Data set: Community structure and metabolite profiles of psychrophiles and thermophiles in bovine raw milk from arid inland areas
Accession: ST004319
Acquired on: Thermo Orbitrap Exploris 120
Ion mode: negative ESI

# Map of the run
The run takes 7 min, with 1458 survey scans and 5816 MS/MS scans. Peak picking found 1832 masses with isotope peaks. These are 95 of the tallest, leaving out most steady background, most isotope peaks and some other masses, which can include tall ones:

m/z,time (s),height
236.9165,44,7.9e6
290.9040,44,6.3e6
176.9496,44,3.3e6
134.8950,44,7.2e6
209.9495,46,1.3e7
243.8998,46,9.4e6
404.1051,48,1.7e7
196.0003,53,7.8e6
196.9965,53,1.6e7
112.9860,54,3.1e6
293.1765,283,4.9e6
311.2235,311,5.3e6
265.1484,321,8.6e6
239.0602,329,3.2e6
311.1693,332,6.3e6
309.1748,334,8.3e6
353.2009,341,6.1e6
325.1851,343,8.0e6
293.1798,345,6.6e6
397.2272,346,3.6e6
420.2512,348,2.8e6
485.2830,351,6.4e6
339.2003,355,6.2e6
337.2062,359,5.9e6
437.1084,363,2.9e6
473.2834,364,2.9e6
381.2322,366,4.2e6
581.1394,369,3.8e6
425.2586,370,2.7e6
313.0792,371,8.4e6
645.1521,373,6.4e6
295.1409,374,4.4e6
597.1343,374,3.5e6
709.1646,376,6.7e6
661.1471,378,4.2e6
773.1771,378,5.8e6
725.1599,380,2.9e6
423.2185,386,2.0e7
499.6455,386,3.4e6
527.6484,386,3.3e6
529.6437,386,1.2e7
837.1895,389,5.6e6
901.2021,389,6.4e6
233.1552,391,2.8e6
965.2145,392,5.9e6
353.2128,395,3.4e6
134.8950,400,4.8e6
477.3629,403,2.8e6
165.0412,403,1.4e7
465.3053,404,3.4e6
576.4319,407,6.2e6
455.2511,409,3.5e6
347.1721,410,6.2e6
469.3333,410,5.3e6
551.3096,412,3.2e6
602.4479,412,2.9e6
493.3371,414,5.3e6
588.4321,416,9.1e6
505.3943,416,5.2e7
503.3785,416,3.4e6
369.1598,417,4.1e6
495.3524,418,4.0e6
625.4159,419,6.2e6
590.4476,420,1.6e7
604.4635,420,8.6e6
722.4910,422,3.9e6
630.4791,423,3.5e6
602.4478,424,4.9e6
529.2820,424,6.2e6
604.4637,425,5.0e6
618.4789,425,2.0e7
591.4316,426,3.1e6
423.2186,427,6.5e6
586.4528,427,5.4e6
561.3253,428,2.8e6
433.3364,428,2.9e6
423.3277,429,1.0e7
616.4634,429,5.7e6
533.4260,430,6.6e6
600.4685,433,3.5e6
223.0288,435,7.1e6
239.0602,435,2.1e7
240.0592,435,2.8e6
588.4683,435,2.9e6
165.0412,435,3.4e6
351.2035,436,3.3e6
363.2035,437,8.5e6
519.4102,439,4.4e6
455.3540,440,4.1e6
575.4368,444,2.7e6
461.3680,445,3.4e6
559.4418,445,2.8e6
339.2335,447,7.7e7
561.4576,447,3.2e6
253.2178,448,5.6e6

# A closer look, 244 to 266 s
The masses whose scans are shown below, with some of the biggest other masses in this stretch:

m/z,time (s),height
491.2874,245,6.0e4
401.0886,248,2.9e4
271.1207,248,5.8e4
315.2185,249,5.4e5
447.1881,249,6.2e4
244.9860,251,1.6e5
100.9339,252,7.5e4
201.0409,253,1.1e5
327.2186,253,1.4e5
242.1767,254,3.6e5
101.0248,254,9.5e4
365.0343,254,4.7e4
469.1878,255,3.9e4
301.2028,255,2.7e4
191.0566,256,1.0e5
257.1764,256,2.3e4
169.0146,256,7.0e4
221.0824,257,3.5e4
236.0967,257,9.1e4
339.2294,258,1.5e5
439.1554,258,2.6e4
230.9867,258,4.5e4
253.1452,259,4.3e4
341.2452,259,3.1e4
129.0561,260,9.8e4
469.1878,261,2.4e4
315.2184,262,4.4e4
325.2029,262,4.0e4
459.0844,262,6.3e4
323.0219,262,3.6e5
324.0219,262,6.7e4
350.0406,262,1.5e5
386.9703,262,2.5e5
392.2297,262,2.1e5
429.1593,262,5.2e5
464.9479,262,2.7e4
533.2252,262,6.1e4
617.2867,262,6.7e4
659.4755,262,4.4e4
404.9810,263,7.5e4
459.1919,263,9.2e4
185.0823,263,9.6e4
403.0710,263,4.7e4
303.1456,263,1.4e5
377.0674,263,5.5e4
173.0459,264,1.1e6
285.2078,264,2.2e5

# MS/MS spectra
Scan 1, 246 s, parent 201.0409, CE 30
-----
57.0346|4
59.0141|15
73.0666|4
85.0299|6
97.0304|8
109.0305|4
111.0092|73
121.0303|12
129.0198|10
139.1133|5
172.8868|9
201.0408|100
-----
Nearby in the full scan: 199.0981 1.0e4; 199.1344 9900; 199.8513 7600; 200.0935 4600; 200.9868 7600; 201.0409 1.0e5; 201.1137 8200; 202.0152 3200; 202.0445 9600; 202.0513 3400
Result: The ion is C8H9O6-. Estimated probability 1.00.
Annotated peaks: m/z 57.0346 C3H5O- | m/z 59.0141 C2H3O2- | m/z 85.0299 C4H5O2- | m/z 97.0304 C5H5O2- | m/z 109.0305 C6H5O2- loss of C2H4O4 | m/z 111.0092 C5H3O3- loss of C3H6O3 | m/z 121.0303 C7H5O2- loss of CH4O4 | m/z 129.0198 C5H5O4- loss of C3H4O2 | m/z 201.0408 precursor

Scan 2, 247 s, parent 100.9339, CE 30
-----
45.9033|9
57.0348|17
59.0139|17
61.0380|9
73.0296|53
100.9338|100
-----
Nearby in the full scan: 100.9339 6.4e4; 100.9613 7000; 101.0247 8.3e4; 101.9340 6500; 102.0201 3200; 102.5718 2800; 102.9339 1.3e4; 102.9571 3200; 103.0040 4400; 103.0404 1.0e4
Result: Unknown. The spectrum may be mixed.

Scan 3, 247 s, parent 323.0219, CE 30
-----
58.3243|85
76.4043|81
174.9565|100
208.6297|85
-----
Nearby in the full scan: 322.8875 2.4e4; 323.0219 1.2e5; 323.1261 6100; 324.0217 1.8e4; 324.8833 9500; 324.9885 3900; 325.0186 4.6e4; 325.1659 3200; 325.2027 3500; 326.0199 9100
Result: Likely inorganic or metal-containing ion. A better scan would help confirm this. Estimated probability 0.78.

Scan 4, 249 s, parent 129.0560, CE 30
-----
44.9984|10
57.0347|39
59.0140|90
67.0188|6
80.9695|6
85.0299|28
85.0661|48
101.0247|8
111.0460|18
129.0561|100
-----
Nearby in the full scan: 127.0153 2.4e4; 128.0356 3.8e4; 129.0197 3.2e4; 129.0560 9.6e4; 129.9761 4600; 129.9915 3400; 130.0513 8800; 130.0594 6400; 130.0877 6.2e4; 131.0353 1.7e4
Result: The ion is C6H9O3-. Estimated probability 1.00.
Annotated peaks: m/z 44.9984 CHO2- loss of C5H8O | m/z 57.0347 C3H5O- loss of C3H4O2 | m/z 59.0140 C2H3O2- loss of C4H6O | m/z 67.0188 C4H3O- loss of C2H6O2 | m/z 85.0299 C4H5O2- loss of C2H4O | m/z 85.0661 C5H9O- loss of CO2 | m/z 101.0247 C4H5O3- loss of C2H4 | m/z 111.0460 C6H7O2- loss of H2O | m/z 129.0561 precursor

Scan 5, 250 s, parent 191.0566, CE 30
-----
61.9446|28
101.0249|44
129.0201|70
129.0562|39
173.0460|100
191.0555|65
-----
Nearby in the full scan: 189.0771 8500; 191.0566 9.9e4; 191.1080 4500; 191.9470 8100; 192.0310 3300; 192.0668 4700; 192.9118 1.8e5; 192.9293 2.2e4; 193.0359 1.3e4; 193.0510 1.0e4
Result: The ion is C7H11O6-. Estimated probability 1.00.
Annotated peaks: m/z 101.0249 C4H5O3- loss of C3H6O3 | m/z 129.0201 C5H5O4- loss of C2H6O2 | m/z 129.0562 C6H9O3- loss of CH2O3 | m/z 173.0460 C7H9O5- loss of H2O | m/z 191.0555 precursor

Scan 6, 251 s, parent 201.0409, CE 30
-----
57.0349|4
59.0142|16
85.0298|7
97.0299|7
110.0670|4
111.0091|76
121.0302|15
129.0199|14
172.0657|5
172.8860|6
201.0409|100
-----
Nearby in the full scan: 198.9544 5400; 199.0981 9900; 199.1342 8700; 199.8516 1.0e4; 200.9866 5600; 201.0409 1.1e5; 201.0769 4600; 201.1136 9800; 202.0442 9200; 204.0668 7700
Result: The ion is C8H9O6-. Estimated probability 1.00.
Annotated peaks: m/z 57.0349 C3H5O- | m/z 59.0142 C2H3O2- | m/z 85.0298 C4H5O2- | m/z 97.0299 C5H5O2- | m/z 111.0091 C5H3O3- loss of C3H6O3 | m/z 121.0302 C7H5O2- loss of CH4O4 | m/z 129.0199 C5H5O4- loss of C3H4O2 | m/z 201.0409 precursor

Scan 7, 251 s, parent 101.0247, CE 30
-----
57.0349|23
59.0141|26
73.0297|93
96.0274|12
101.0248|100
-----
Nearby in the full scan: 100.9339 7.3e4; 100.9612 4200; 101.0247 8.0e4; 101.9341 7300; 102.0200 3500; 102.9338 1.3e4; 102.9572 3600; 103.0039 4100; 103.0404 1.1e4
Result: The ion is C4H5O3-. Estimated probability 0.99.
Annotated peaks: m/z 57.0349 C3H5O- loss of CO2 | m/z 59.0141 C2H3O2- loss of C2H2O | m/z 73.0297 C3H5O2- loss of CO | m/z 101.0248 precursor

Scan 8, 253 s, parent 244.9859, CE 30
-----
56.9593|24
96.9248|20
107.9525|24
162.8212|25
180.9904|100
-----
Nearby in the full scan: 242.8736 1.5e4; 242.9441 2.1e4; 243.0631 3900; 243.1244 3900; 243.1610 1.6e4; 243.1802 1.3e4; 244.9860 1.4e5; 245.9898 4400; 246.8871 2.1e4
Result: Likely inorganic or metal-containing ion. Estimated probability 0.65.

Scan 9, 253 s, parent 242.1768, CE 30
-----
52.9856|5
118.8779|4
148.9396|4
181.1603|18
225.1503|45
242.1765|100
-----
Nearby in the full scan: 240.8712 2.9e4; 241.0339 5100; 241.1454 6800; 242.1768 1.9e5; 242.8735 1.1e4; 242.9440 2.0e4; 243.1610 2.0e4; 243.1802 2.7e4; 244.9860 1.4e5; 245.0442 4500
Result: The ion is C13H24NO3-. Estimated probability 0.95.
Possible structures for C13H25NO3 [M-H]- (probability): Val-C8:0, CCCCCCCC(=O)NC(C(=O)O)C(C)C, p=14% | 2-amino-4-oxotridecanoic acid, CCCCCCCCCC(=O)CC(N)C(=O)O, p=5% | N-Undecanoylglycine, CCCCCCCCCCC(=O)NCC(=O)O, p=4% | other, p=77%
Annotated peaks: m/z 181.1603 C12H21O- loss of CH3NO2 | m/z 225.1503 C13H21O3- loss of NH3 | m/z 242.1765 precursor

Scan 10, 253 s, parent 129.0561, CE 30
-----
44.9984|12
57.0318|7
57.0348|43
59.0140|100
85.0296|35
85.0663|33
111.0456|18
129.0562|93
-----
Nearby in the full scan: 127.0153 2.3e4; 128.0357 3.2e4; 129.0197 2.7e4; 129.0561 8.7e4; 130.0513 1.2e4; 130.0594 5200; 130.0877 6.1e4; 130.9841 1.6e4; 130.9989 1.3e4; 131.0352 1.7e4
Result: The ion is C6H9O3-. Estimated probability 1.00.
Annotated peaks: m/z 44.9984 CHO2- loss of C5H8O | m/z 57.0348 C3H5O- loss of C3H4O2 | m/z 59.0140 C2H3O2- loss of C4H6O | m/z 85.0296 C4H5O2- loss of C2H4O | m/z 85.0663 C5H9O- loss of CO2 | m/z 111.0456 C6H7O2- loss of H2O | m/z 129.0562 precursor

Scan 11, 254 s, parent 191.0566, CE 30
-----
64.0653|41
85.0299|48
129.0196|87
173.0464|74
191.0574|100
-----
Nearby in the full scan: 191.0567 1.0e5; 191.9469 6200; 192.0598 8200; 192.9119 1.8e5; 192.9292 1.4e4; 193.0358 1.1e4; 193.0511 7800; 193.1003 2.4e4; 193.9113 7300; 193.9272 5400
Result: The ion is C7H11O6-. Estimated probability 1.00.
Annotated peaks: m/z 85.0299 C4H5O2- | m/z 129.0196 C5H5O4- loss of C2H6O2 | m/z 173.0464 C7H9O5- loss of H2O | m/z 191.0574 precursor

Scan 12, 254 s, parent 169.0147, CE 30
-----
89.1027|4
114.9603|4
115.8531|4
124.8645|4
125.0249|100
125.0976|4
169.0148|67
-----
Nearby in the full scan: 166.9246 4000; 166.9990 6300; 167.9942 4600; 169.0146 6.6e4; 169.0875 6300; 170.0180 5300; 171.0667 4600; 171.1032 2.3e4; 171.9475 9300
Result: C7H5O5-; most likely C7H6O5 as [M-H]-. No structure assigned. Estimated probability 0.99.
Possible structures for C7H6O5 [M-H]- (probability): Gallic acid, O=C(O)c1cc(O)c(O)c(O)c1, p=37% | Phloroglucinol carboxylic acid, O=C(O)c1c(O)cc(O)cc1O, p=13% | other, p=50%
Annotated peaks: m/z 125.0249 C6H5O3- loss of CO2 | m/z 169.0148 precursor

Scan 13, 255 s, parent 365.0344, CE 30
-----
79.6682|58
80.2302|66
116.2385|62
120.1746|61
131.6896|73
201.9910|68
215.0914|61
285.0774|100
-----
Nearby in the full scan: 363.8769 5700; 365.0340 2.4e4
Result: Best ion formula, uncertain: C16H13O8S-. Much of the strong signal is not assigned to this ion.

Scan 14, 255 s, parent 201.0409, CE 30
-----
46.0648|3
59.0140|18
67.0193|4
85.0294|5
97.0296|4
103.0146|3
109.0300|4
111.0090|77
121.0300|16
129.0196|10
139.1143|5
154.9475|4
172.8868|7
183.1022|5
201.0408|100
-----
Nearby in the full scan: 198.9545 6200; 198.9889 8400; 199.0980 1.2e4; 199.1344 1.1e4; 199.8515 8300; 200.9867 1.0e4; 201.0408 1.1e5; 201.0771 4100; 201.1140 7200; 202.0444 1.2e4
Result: The ion is C8H9O6-. Estimated probability 1.00.
Annotated peaks: m/z 59.0140 C2H3O2- | m/z 67.0193 C4H3O- | m/z 85.0294 C4H5O2- | m/z 97.0296 C5H5O2- | m/z 109.0300 C6H5O2- loss of C2H4O4 | m/z 111.0090 C5H3O3- loss of C3H6O3 | m/z 121.0300 C7H5O2- loss of CH4O4 | m/z 129.0196 C5H5O4- loss of C3H4O2 | m/z 201.0408 precursor

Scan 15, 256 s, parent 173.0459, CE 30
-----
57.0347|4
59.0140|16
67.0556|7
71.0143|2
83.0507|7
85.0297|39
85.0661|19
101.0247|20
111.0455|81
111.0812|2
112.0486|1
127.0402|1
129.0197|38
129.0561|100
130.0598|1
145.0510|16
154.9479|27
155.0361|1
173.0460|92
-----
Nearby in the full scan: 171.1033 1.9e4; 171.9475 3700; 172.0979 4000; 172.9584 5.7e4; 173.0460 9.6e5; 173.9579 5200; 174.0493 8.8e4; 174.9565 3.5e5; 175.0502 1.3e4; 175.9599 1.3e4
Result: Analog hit: 3-Hydroxyglutaric acid | O=C(O)CC(O)CC(=O)O | [M-H]- | delta +26.0157 | +C2H2. (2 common, 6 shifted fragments) So [M-H]- of C7H10O5. The link is tentative.
Annotated peaks: m/z 57.0347 C3H5O- | m/z 59.0140 C2H3O2- | m/z 67.0556 C5H7- | m/z 71.0143 C3H3O2- | m/z 83.0507 C5H7O- loss of C2H2O4 | m/z 85.0297 C4H5O2- loss of C3H4O3 | m/z 101.0247 C4H5O3- loss of C3H4O2 | m/z 111.0455 C6H7O2- loss of CH2O3 | m/z 127.0402 C6H7O3- loss of CH2O2 | m/z 129.0197 C5H5O4- loss of C2H4O | m/z 129.0561 C6H9O3- loss of CO2 | m/z 155.0361 C7H7O4- loss of H2O | m/z 173.0460 precursor

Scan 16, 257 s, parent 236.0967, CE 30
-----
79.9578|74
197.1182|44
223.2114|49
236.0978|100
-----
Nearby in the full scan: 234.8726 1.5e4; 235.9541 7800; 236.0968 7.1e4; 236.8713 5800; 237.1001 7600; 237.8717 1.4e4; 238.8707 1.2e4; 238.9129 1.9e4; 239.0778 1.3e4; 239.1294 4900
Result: Best ion formula, uncertain: C9H18NO4S-.

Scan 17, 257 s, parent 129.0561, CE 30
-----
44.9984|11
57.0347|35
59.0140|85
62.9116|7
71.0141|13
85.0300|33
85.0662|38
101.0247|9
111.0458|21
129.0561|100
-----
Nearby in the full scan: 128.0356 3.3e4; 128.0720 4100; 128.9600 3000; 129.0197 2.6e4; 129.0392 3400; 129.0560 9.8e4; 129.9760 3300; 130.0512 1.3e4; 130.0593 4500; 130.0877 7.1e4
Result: The ion is C6H9O3-. Estimated probability 1.00.
Annotated peaks: m/z 44.9984 CHO2- loss of C5H8O | m/z 57.0347 C3H5O- loss of C3H4O2 | m/z 59.0140 C2H3O2- loss of C4H6O | m/z 71.0141 C3H3O2- loss of C3H6O | m/z 85.0300 C4H5O2- loss of C2H4O | m/z 85.0662 C5H9O- loss of CO2 | m/z 101.0247 C4H5O3- loss of C2H4 | m/z 111.0458 C6H7O2- loss of H2O | m/z 129.0561 precursor

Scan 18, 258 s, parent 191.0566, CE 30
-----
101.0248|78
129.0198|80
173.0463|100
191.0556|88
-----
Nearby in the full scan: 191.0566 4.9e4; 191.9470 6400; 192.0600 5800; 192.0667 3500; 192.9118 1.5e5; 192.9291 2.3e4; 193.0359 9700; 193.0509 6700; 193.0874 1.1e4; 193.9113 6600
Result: The ion is C7H11O6-. Estimated probability 1.00.
Annotated peaks: m/z 101.0248 C4H5O3- loss of C3H6O3 | m/z 129.0198 C5H5O4- loss of C2H6O2 | m/z 173.0463 C7H9O5- loss of H2O | m/z 191.0556 precursor

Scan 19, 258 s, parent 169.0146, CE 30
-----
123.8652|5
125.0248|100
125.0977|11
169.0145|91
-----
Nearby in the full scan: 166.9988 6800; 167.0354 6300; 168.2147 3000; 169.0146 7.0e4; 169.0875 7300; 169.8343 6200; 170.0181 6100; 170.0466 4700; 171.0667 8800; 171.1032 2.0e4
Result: C7H5O5-; most likely C7H6O5 as [M-H]-. No structure assigned. Estimated probability 0.97.
Annotated peaks: m/z 125.0248 C6H5O3- loss of CO2 | m/z 169.0145 precursor

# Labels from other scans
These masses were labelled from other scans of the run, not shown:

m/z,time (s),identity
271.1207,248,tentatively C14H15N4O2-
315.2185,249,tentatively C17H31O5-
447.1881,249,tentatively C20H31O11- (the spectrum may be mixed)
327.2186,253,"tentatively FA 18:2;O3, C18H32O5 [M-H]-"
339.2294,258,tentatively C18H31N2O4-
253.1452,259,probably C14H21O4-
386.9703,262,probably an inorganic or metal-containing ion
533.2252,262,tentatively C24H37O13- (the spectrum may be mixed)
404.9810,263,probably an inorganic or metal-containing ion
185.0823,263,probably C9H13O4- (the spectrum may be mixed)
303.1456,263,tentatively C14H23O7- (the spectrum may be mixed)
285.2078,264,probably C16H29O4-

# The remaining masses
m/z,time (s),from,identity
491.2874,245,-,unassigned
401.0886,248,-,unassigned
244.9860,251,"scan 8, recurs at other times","probably an inorganic or metal-containing ion (perhaps background, or a peak's tail)"
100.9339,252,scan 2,unassigned
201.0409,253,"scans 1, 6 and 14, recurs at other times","C8H9O6- (perhaps background, or a peak's tail)"
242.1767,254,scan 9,C13H24NO3-
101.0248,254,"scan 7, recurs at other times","C4H5O3- (perhaps background, or a peak's tail)"
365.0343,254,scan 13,tentatively C16H13O8S- (the spectrum may be mixed)
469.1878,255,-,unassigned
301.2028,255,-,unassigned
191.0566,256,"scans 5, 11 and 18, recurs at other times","C7H11O6- (perhaps background, or a peak's tail)"
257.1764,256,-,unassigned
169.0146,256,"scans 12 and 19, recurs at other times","probably C7H6O5 [M-H]- (perhaps background, or a peak's tail)"
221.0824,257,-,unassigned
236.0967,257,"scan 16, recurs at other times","tentatively C9H18NO4S- (perhaps background, or a peak's tail)"
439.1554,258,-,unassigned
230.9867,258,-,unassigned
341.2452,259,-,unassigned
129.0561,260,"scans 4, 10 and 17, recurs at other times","C6H9O3- (perhaps background, or a peak's tail)"
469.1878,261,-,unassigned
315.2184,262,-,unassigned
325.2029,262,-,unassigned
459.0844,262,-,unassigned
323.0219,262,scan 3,probably an inorganic or metal-containing ion
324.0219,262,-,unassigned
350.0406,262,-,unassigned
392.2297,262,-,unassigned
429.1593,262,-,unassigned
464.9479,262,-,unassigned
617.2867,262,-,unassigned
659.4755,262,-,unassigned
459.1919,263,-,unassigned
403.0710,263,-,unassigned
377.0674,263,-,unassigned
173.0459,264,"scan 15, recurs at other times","probably C7H10O5 [M-H]- (perhaps background, or a peak's tail)"